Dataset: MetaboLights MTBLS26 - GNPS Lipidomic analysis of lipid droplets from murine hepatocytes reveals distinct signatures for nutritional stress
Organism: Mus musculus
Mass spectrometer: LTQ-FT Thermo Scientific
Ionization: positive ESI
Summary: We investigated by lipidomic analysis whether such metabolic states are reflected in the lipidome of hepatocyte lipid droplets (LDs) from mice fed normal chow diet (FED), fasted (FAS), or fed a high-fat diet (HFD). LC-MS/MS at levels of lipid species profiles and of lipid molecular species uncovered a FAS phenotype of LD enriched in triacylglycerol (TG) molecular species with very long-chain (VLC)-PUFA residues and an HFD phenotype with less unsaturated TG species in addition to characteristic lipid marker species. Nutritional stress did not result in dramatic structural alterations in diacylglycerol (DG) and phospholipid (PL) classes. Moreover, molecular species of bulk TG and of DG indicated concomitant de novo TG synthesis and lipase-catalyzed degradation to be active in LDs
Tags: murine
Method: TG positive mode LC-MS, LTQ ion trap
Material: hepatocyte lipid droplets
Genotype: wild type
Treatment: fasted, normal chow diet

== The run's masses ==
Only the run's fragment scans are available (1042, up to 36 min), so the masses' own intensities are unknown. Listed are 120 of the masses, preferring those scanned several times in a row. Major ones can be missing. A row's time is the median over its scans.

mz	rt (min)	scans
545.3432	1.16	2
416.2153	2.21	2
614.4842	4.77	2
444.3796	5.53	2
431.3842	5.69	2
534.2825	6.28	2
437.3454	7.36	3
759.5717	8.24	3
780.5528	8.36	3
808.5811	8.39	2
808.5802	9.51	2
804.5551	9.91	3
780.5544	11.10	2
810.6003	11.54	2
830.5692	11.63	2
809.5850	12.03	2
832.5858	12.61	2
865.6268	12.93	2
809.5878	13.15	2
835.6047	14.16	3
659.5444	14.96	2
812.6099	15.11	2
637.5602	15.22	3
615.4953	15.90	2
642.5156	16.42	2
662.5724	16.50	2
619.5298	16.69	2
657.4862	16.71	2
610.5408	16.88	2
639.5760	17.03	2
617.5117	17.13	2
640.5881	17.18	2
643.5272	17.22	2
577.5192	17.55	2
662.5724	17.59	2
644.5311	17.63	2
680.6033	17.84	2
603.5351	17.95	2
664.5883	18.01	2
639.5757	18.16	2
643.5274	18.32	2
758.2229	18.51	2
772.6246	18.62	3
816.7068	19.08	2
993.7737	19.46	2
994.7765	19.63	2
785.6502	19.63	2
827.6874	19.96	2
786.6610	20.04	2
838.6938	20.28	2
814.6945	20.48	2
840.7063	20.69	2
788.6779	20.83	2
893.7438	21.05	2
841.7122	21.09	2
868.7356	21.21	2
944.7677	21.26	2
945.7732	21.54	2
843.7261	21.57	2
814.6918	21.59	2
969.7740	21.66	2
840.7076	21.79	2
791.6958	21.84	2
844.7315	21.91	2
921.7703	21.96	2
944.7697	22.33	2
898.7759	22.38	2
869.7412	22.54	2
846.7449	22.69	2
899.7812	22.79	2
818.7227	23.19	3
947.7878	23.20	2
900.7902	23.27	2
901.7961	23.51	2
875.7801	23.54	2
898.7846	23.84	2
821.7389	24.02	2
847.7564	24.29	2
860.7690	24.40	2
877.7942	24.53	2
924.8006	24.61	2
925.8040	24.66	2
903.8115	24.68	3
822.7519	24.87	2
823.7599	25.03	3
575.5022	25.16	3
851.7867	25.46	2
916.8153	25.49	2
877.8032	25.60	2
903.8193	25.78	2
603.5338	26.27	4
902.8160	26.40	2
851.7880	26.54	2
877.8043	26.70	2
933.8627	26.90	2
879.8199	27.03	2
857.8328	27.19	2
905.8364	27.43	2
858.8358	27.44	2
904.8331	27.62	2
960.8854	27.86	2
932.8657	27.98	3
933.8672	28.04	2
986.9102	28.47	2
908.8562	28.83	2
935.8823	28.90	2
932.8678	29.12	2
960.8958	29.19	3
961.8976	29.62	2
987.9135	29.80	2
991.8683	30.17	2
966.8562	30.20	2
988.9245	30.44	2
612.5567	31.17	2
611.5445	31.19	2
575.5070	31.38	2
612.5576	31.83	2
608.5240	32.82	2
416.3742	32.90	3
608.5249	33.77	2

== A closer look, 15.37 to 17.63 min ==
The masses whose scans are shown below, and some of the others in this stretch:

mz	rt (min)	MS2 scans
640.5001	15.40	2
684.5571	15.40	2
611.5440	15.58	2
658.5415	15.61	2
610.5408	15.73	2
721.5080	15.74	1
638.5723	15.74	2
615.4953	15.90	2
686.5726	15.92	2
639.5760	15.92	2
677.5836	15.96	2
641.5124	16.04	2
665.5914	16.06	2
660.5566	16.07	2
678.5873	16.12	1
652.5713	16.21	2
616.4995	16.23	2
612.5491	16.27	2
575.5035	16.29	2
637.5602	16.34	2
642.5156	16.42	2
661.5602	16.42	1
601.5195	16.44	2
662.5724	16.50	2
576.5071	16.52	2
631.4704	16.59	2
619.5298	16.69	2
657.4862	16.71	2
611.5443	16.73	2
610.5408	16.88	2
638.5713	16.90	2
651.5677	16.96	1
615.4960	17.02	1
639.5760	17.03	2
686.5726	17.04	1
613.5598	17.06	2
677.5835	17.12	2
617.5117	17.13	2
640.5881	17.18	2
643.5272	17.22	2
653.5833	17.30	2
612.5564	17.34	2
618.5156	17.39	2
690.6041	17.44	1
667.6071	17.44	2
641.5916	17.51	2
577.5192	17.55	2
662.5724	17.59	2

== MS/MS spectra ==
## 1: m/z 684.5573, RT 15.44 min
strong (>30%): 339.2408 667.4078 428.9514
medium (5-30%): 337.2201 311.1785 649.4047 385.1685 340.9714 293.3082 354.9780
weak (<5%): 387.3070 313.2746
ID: Tentative composition C43H74NO5+. A better scan would help confirm this. Some main peaks are unassigned, so the spectrum may be mixed.

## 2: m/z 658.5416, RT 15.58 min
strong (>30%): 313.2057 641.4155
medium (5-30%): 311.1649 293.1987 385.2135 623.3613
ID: Tentative composition C41H72NO5+. A better scan would help confirm this.
Annotated peaks: 311.1649 = C20H23O3+

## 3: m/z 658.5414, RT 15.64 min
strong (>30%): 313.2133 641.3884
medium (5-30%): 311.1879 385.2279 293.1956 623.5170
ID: Tentative composition C41H72NO5+. A better scan would help confirm this.
Annotated peaks: 313.2133 = C21H29O2+

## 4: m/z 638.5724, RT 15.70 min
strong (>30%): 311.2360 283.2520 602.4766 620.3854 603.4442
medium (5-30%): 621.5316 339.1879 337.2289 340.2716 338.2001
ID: Tentative composition C39H76NO5+. A better scan would help confirm this.

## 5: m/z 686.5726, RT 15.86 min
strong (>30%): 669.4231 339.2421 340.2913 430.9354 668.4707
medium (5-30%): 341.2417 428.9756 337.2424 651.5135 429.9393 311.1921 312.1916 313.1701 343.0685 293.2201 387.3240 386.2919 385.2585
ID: Tentative composition C43H76NO5+. Some main peaks are unassigned, so the spectrum may be mixed.

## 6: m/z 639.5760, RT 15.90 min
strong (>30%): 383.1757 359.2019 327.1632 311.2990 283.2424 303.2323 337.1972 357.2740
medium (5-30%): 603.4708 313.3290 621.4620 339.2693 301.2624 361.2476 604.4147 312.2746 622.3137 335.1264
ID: Tentative composition C39H76NO5+. What was isolated is the M+1 isotope of that ion.

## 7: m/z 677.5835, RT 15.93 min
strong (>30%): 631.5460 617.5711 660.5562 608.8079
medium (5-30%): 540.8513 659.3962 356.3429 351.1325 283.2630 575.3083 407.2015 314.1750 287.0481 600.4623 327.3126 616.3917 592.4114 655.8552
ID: Tentative composition C41H77N2O5+. This ion alone may not settle the call.
Annotated peaks: 660.5562 = C41H74NO5+ loss of NH3 | 631.5460 = C39H71N2O4+ loss of C2H6O | 314.1750 = C19H24NO3+ | 283.2630 = C18H35O2+

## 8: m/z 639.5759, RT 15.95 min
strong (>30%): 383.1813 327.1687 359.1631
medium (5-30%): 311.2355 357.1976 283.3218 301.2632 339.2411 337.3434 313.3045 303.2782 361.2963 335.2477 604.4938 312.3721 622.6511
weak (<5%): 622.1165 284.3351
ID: Tentative composition C39H76NO5+. What was isolated is the M+1 isotope of that ion.

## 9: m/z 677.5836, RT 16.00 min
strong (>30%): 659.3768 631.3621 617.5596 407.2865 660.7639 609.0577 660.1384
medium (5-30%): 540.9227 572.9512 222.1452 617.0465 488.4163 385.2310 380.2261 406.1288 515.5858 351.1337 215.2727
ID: Tentative composition C41H77N2O5+. This ion alone may not settle the call. Some main peaks are unassigned, so the spectrum may be mixed.

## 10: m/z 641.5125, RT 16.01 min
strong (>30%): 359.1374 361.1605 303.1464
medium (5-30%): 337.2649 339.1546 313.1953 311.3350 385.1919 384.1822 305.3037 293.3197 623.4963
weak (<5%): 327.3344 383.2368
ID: Tentative composition C39H70NaO5+. This ion alone may not settle the call. Some main peaks are unassigned, so the spectrum may be mixed.

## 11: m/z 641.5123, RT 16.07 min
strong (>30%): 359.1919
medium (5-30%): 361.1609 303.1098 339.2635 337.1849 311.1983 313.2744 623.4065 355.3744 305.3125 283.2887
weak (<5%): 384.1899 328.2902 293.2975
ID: Tentative composition C39H70NaO5+. This ion alone may not settle the call. Some main peaks are unassigned, so the spectrum may be mixed.

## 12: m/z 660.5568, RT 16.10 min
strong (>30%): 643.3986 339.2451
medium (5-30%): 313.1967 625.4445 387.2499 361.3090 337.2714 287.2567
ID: Tentative composition C41H74NO5+. A better scan would help confirm this. Some main peaks are unassigned, so the spectrum may be mixed.

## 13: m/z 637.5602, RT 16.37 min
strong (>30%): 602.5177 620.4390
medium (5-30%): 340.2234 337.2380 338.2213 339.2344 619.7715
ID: Tentative composition C39H74NO5+. What was isolated is the M+1 isotope of that ion.

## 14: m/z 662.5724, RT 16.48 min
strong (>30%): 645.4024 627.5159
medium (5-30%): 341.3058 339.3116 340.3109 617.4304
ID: Tentative composition C41H76NO5+. Some main peaks are unassigned, so the spectrum may be mixed.

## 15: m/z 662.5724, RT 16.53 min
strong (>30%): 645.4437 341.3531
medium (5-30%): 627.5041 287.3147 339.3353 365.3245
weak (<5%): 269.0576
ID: Tentative composition C41H76NO5+. A better scan would help confirm this. Some main peaks are unassigned, so the spectrum may be mixed.

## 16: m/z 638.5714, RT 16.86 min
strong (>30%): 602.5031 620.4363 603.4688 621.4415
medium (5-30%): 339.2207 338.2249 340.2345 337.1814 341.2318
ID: Tentative composition C39H76NO5+. A better scan would help confirm this. Some main peaks are unassigned, so the spectrum may be mixed.

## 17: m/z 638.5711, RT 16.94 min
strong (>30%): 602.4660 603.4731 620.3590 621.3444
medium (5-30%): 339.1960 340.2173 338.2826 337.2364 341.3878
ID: Tentative composition C39H76NO5+. A better scan would help confirm this. Some main peaks are unassigned, so the spectrum may be mixed.

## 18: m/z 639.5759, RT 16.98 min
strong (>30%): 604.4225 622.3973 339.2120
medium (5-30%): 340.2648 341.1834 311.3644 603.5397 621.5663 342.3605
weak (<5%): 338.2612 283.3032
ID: Tentative composition C39H76NO5+. What was isolated is the M+1 isotope of that ion.

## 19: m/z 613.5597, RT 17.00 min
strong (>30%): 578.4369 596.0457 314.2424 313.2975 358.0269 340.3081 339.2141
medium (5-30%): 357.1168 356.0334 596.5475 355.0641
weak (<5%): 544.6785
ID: Tentative composition C37H74NO5+. What was isolated is the M+1 isotope of that ion.

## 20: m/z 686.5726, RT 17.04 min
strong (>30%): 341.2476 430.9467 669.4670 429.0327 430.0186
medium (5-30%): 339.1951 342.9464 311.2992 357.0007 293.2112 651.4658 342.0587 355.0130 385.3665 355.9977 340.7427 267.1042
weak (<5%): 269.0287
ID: Tentative composition C43H76NO5+.

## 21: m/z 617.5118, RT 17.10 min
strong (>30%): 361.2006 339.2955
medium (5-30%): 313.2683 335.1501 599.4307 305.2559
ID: Tentative composition C37H70NaO5+. This ion alone may not settle the call. Some main peaks are unassigned, so the spectrum may be mixed.

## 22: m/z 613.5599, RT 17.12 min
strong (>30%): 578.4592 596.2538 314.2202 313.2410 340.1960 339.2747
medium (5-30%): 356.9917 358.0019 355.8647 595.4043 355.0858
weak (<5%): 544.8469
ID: Tentative composition C37H74NO5+. What was isolated is the M+1 isotope of that ion.

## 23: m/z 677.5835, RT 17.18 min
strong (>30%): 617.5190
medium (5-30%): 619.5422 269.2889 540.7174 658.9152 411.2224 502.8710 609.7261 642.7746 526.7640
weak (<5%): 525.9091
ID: Likely inorganic or metal-containing ion.

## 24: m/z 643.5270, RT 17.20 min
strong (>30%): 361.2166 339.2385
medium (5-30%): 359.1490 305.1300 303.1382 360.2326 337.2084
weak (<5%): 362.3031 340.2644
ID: Tentative composition C39H72NaO5+. This ion alone may not settle the call. Some main peaks are unassigned, so the spectrum may be mixed.

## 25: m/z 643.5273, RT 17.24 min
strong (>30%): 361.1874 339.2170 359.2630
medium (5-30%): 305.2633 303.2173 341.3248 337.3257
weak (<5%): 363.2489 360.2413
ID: Tentative composition C39H72NaO5+. This ion alone may not settle the call. Some main peaks are unassigned, so the spectrum may be mixed.

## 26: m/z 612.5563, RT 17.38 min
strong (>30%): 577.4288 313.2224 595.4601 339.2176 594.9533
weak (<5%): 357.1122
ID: Tentative composition C37H74NO5+. A better scan would help confirm this. Some main peaks are unassigned, so the spectrum may be mixed.

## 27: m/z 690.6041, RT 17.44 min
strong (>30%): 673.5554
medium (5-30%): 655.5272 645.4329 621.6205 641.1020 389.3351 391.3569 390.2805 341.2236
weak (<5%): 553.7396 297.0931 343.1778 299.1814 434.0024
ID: Tentative composition C43H80NO5+. Some main peaks are unassigned, so the spectrum may be mixed.

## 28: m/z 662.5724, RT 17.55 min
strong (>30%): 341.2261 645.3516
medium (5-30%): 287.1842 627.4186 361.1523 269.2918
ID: Tentative composition C41H76NO5+. A better scan would help confirm this.

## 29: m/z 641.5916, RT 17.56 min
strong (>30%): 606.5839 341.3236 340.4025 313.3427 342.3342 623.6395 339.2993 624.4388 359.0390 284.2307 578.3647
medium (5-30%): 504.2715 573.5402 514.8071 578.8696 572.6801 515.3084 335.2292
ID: Tentative composition C39H78NO5+. What was isolated is the M+1 isotope of that ion.

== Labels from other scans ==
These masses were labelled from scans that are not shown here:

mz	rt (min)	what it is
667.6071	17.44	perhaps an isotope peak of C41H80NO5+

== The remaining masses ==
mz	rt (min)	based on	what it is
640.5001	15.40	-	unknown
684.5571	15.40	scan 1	tentatively C43H74NO5+ (the spectrum may be mixed)
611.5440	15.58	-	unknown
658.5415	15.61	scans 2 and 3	tentatively C41H72NO5+
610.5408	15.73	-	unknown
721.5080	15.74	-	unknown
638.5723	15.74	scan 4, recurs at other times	tentatively C39H76NO5+ (perhaps background, or a peak's tail)
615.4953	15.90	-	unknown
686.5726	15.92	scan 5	tentatively C43H76NO5+ (the spectrum may be mixed)
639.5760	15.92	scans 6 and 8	perhaps an isotope peak of C39H76NO5+
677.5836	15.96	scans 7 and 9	tentatively C41H77N2O5+
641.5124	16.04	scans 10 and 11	tentatively C39H70NaO5+ (the spectrum may be mixed)
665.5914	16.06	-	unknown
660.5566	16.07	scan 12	tentatively C41H74NO5+ (the spectrum may be mixed)
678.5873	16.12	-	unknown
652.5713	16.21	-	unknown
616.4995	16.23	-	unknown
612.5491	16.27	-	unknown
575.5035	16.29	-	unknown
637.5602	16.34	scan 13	perhaps an isotope peak of C39H74NO5+
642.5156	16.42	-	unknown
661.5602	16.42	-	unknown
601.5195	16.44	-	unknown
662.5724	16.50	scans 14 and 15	tentatively C41H76NO5+ (the spectrum may be mixed)
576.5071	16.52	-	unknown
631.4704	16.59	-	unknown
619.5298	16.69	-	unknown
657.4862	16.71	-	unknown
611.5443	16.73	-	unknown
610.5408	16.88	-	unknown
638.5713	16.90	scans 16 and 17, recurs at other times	tentatively C39H76NO5+ (the spectrum may be mixed) (perhaps background, or a peak's tail)
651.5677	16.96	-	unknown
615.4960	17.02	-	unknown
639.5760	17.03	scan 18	perhaps an isotope peak of C39H76NO5+
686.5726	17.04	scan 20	tentatively C43H76NO5+
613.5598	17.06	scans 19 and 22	perhaps an isotope peak of C37H74NO5+
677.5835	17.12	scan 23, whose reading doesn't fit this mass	unknown
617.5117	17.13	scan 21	tentatively C37H70NaO5+ (the spectrum may be mixed)
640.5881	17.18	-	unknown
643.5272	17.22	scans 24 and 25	tentatively C39H72NaO5+ (the spectrum may be mixed)
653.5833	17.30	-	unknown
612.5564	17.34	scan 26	tentatively C37H74NO5+ (the spectrum may be mixed)
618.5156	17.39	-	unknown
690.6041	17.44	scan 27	tentatively C43H80NO5+ (the spectrum may be mixed)
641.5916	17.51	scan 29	perhaps an isotope peak of C39H78NO5+
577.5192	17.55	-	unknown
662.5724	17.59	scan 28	tentatively C41H76NO5+